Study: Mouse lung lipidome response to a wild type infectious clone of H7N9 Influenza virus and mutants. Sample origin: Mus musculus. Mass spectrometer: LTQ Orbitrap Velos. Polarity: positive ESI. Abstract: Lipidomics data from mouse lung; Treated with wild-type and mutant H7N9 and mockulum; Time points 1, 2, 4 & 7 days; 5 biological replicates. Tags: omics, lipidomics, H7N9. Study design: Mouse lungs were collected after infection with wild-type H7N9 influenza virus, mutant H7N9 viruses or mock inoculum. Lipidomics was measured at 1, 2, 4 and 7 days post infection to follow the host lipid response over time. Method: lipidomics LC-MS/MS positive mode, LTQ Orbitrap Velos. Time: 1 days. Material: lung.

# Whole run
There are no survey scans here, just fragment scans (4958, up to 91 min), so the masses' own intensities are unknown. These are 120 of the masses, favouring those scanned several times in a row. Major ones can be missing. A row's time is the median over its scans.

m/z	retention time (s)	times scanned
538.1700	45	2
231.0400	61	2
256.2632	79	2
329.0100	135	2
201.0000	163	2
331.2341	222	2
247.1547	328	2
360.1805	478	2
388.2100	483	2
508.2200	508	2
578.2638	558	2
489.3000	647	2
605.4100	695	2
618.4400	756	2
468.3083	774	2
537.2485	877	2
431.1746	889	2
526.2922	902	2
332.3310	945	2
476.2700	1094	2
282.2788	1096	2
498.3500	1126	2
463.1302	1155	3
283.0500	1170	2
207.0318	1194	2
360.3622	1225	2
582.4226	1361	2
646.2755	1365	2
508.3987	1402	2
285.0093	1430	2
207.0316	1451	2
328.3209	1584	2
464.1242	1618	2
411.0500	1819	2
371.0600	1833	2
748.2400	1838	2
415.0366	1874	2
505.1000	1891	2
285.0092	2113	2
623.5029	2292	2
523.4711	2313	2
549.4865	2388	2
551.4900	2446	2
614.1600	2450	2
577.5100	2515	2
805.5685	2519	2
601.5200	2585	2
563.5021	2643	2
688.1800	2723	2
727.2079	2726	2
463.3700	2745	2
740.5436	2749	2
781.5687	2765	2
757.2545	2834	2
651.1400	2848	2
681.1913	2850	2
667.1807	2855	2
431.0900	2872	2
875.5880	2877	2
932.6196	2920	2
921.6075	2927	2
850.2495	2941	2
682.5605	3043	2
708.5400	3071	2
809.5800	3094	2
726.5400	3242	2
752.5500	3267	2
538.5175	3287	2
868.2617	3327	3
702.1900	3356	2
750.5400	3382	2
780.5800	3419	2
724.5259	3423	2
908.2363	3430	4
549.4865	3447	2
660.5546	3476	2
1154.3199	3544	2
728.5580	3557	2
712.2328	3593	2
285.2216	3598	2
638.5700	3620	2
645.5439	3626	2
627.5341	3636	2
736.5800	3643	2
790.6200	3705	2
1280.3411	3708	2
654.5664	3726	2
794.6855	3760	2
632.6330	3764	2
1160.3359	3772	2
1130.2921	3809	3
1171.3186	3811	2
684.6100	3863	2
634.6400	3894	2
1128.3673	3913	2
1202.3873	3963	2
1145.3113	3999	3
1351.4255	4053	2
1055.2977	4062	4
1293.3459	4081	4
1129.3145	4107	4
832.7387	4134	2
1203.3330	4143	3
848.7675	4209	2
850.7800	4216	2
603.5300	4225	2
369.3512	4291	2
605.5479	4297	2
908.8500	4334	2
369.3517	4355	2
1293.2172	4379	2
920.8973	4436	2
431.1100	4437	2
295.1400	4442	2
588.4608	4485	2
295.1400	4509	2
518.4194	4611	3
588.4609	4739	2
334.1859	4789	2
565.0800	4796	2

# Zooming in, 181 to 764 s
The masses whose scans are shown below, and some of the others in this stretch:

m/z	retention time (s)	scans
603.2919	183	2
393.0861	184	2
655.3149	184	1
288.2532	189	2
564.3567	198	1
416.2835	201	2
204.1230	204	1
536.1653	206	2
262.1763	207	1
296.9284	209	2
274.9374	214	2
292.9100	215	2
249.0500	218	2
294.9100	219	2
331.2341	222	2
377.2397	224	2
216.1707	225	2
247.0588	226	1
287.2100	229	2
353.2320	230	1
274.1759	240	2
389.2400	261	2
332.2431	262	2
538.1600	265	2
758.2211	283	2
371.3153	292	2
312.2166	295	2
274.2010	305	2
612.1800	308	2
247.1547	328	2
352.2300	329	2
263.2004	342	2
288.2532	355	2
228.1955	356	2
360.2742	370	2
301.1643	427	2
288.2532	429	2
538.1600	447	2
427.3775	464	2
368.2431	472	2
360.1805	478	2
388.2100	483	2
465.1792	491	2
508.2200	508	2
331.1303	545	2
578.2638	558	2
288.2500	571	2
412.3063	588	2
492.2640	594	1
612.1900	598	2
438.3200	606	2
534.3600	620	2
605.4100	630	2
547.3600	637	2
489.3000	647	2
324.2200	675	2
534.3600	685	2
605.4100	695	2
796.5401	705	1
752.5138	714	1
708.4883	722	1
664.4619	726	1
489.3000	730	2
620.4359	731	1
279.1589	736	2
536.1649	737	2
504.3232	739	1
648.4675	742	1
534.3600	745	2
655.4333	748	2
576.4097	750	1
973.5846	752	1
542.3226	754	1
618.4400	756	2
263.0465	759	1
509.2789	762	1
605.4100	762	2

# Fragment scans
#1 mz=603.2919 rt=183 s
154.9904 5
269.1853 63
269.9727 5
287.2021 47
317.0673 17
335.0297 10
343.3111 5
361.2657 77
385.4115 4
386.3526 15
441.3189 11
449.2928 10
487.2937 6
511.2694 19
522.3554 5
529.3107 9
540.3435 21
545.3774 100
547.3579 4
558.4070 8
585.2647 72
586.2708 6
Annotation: Ion formula probably C29H48O11P+. A better scan would help confirm this.

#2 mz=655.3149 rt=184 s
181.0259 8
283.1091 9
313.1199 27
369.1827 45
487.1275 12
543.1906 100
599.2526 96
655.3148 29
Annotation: Losses from the precursor: C4H8 to 599.2526. Candidate ion formulas, none certain: C40H44N2NaO5+ 0.20. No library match.

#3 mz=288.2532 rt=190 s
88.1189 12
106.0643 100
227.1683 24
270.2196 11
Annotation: Ion formula probably C16H34NO3+. A better scan would help confirm this.

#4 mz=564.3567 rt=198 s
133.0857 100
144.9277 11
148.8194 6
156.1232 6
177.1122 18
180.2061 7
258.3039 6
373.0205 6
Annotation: Assigned ions: 177.1122 C8H17O4+, 133.0857 C6H13O3+. Likely dodecaethylene glycol, OCCOCCOCCOCCOCCOCCOCCOCCOCCOCCOCCOCCO (C24H50O13, [M+NH4]+). Likely class: Organooxygen compounds.
Chance of each structure for C24H50O13 [M+NH4]+:
  dodecaethylene glycol, OCCOCCOCCOCCOCCOCCOCCOCCOCCOCCOCCOCCO: 0.71
  not listed: 0.29

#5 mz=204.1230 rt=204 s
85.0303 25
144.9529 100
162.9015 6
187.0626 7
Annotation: Ion formula probably C9H18NO4+. Much of the strong signal is not assigned to this ion.

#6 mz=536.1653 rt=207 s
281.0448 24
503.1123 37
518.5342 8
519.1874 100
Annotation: Reads as siloxane background ion. A better scan would help confirm this.

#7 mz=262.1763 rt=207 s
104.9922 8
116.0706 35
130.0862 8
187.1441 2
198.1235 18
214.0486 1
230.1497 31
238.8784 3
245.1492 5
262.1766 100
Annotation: Losses from the precursor: NH3 to 245.1492, CH4O to 230.1497. Likely formula C11H23N3O4 ([M+H]+, ion C11H24N3O4+). Likely class: Carboxylic acids and derivatives.
Chance of each structure for C11H23N3O4 [M+H]+:
  COC(=O)NCCCCNCCCNC(=O)OC (in silico): 0.22
  not listed: 0.78

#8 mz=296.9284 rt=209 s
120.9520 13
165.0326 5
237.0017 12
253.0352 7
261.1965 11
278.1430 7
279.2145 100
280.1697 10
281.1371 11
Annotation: Reads as inorganic or metal-containing ion. A better scan would help confirm this.

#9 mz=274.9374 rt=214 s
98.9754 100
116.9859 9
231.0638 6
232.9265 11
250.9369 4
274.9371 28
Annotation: Reads as inorganic or metal-containing ion.

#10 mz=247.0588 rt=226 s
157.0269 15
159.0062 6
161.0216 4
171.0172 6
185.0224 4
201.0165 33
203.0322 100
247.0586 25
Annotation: Losses from the precursor: C2H6O to 201.0165. Candidate ion formulas, none certain: C7H12N4O4P+ 0.57. The first would be C7H11N4O4P as [M+H]+. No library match.

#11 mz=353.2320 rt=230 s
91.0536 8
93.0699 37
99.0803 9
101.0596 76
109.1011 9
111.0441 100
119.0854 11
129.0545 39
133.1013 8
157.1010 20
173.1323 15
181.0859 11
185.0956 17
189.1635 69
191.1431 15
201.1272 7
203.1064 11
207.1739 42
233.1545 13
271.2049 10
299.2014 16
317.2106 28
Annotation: Ion formula probably C20H33O5+.

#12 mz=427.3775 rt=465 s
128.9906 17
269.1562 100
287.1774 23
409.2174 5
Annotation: Ion formula C26H51O4+; adduct and structure open. A better scan would help confirm this. Much of the strong signal is not assigned to this ion.

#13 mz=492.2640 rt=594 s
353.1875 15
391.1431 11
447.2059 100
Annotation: Losses from the precursor: C2H7N to 447.2059. Candidate ion formulas, none certain: C23H44NO6P2+ 0.19; C32H34N3O2+ 0.10. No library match.

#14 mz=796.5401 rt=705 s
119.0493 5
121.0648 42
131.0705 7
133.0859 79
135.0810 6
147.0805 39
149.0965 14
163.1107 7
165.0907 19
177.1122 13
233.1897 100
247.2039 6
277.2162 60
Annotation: Likely formula C40H74O14 ([M+NH4]+, ion C40H78NO14+).
Chance of each structure for C40H74O14 [M+NH4]+:
  Triton X-100.13, CC(C)(C)CC(C)(C)c1ccc(OCCOCCOCCOCCOCCOCCOCCOCCOCCOCCOCCOCCOCCO)cc1: 0.46
  CCCCCCCCc1ccc(OCCOCCOCCOCCOCCOCCOCCOCCOCCOCCOCCOCCOCCO)cc1: 0.13
  not listed: 0.41

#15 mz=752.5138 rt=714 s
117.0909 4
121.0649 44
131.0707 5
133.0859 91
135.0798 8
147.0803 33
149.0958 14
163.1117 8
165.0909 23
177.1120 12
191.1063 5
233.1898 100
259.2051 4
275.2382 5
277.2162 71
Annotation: [M+NH4]+ of C38H70O13; a weak lead is CC(C)(C)CC(C)(C)c1ccc(OCCOCCOCCOCCOCCOCCOCCOCCOCCOCCOCCOCCO)cc1 or something close to it.
Chance of each structure for C38H70O13 [M+NH4]+:
  CC(C)(C)CC(C)(C)c1ccc(OCCOCCOCCOCCOCCOCCOCCOCCOCCOCCOCCOCCO)cc1: 0.24
  CCCCCCCCc1ccc(OCCOCCOCCOCCOCCOCCOCCOCCOCCOCCOCCOCCO)cc1: 0.17
  not listed: 0.59

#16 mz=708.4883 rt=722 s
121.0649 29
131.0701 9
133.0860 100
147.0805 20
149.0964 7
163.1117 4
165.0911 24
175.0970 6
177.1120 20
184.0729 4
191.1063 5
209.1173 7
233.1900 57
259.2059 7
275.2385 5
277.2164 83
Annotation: Likely formula C36H66O12 ([M+NH4]+, ion C36H70NO12+).
Chance of each structure for C36H66O12 [M+NH4]+:
  Octoxynol-11, CC(C)(C)CC(C)(C)c1ccc(OCCOCCOCCOCCOCCOCCOCCOCCOCCOCCOCCO)cc1: 0.27
  CCCCCCCCc1ccc(OCCOCCOCCOCCOCCOCCOCCOCCOCCOCCOCCO)cc1: 0.20
  not listed: 0.53

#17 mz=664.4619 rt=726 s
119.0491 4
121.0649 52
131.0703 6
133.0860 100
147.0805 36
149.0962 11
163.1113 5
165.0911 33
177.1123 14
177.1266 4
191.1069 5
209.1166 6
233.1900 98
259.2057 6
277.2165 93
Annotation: [M+NH4]+ of C34H62O11; a weak lead is Oxtoxynol-10, CC(C)(C)CC(C)(C)c1ccc(OCCOCCOCCOCCOCCOCCOCCOCCOCCOCCO)cc1 or something close to it. Likely class: Benzene and substituted derivatives.
Chance of each structure for C34H62O11 [M+NH4]+:
  Oxtoxynol-10, CC(C)(C)CC(C)(C)c1ccc(OCCOCCOCCOCCOCCOCCOCCOCCOCCOCCO)cc1: 0.29
  CCCCCCCCc1ccc(OCCOCCOCCOCCOCCOCCOCCOCCOCCOCCO)cc1: 0.09
  CCCCCC(C)(C)c1ccc(OCCOCCOCCOCCOCCOCCOCCOCCOCCOCCO)cc1: 0.03
  not listed: 0.59

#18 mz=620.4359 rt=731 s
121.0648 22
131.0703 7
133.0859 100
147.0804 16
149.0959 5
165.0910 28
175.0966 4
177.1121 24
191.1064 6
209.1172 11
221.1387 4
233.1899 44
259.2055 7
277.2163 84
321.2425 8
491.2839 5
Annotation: [M+NH4]+ of C32H58O10; a weak lead is CCCCCCCCc1ccc(OCCOCCOCCOCCOCCOCCOCCOCCOCCO)cc1 or something close to it. Likely class: Benzene and substituted derivatives.

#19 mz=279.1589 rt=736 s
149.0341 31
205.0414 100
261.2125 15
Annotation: Ion formula C16H23O4+; adduct and structure open. A better scan would help confirm this. Much of the strong signal is not assigned to this ion.

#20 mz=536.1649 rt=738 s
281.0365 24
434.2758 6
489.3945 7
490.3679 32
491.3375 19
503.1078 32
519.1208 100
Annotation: Reads as siloxane background ion. A better scan would help confirm this.

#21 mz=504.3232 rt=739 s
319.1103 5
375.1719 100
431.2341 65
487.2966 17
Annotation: Losses from the precursor: NH3 to 487.2966. Ion formula probably C29H47NO4P+.
Chance of each structure for C29H43O4P [M+NH4]+:
  CC(C)(C)c1cc2c(c(C(C)(C)C)c1)OP(=O)(O)Oc1c(cc(C(C)(C)C)cc1C(C)(C)C)C2: 0.39
  not listed: 0.61

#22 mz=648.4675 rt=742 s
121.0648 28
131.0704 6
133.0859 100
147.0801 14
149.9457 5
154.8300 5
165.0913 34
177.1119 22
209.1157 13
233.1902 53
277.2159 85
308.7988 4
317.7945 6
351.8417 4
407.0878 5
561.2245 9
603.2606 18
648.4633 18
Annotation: By mass alone: 133.0859 C6H13O3+, 131.0704 C6H11O3+, 121.0648 C8H9O+. Possible markers: 133.0859 (polyethylene glycol unit). Candidate ion formulas, none certain: C34H66NO10+ 0.78. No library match.

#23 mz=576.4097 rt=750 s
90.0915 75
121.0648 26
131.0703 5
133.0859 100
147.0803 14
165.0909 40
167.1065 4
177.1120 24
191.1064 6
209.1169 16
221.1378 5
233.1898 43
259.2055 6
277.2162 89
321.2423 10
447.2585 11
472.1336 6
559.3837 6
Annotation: Ion formula C30H58NO9+; adduct and structure open. Likely class: Benzene and substituted derivatives.

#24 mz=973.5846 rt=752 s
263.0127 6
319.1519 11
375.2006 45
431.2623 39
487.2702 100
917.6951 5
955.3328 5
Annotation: Ion formula probably C58H87O8P2+. Another ion of the same compound would help confirm this.

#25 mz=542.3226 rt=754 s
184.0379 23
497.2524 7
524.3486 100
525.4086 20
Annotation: Ion formula C28H49NO7P+; adduct and structure open. A better scan would help confirm this. Much of the strong signal is not assigned to this ion.

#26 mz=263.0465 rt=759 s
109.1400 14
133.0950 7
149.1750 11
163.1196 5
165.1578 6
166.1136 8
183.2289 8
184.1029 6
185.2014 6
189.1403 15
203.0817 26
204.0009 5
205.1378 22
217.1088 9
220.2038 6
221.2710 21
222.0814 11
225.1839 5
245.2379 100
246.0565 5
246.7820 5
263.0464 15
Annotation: Ion formula probably C13H12O4P+. A better scan would help confirm this. Much of the strong signal is not assigned to this ion.

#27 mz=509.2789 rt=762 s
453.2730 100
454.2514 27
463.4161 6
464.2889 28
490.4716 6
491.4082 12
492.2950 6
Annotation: Ion formula probably C29H43NaO4P+. Another ion of the same compound would help confirm this.

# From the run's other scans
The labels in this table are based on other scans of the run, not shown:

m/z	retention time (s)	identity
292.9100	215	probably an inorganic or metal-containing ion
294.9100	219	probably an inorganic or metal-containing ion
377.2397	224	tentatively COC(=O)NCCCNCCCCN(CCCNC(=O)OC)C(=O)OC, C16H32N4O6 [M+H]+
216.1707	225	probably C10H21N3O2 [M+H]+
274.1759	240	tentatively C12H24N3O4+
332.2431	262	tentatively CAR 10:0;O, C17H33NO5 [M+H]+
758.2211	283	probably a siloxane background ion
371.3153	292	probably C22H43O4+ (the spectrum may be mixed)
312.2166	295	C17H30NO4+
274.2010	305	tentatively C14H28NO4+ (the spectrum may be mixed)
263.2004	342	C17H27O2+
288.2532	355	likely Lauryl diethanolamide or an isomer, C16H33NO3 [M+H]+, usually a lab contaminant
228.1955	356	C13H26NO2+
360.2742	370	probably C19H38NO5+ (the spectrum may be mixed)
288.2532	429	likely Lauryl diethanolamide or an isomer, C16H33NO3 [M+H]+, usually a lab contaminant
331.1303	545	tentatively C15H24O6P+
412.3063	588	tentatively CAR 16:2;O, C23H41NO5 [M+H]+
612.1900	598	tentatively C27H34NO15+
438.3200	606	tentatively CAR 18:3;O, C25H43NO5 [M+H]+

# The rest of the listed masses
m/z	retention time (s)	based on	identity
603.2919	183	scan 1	tentatively C29H48O11P+
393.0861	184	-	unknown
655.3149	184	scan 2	unknown
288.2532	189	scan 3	tentatively C16H34NO3+
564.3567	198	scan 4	likely dodecaethylene glycol, C24H50O13 [M+NH4]+, usually a lab contaminant
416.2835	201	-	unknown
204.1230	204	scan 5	tentatively C9H18NO4+ (the spectrum may be mixed)
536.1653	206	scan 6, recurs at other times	probably a siloxane background ion (perhaps background, or a peak's tail)
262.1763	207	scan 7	probably C11H23N3O4 [M+H]+
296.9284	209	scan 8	probably an inorganic or metal-containing ion
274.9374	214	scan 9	probably an inorganic or metal-containing ion
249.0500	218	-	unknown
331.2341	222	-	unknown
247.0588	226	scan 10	unknown
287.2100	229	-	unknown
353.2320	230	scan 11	tentatively C20H33O5+
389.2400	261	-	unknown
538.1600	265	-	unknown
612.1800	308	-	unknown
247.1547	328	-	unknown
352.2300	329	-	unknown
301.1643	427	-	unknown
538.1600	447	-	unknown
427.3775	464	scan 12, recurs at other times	probably C26H51O4+ (the spectrum may be mixed) (perhaps background, or a peak's tail)
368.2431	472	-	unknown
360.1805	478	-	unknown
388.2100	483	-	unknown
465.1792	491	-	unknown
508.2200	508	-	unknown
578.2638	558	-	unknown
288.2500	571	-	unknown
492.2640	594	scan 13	unknown
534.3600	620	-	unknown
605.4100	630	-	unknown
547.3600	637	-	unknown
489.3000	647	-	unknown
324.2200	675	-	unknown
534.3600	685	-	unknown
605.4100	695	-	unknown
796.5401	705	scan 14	probably C40H74O14 [M+NH4]+
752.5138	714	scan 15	tentatively CC(C)(C)CC(C)(C)c1ccc(OCCOCCOCCOCCOCCOCCOCCOCCOCCOCCOCCOCCO)cc1 or an isomer, C38H70O13 [M+NH4]+, usually a lab contaminant
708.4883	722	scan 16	probably C36H66O12 [M+NH4]+
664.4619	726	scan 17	tentatively Oxtoxynol-10 or an isomer, C34H62O11 [M+NH4]+, usually a lab contaminant
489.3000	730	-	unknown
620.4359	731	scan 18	tentatively CCCCCCCCc1ccc(OCCOCCOCCOCCOCCOCCOCCOCCOCCO)cc1 or an isomer, C32H58O10 [M+NH4]+, usually a lab contaminant
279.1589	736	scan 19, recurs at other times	probably C16H23O4+ (the spectrum may be mixed) (perhaps background, or a peak's tail)
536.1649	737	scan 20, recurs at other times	probably a siloxane background ion (perhaps background, or a peak's tail)
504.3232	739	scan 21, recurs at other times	tentatively C29H47NO4P+ (perhaps background, or a peak's tail)
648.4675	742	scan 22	unknown
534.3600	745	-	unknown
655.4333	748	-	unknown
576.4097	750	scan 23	C30H58NO9+
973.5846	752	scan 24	tentatively C58H87O8P2+
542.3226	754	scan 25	probably C28H49NO7P+ (the spectrum may be mixed)
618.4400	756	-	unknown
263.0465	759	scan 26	tentatively C13H12O4P+ (the spectrum may be mixed)
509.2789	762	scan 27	tentatively C29H43NaO4P+
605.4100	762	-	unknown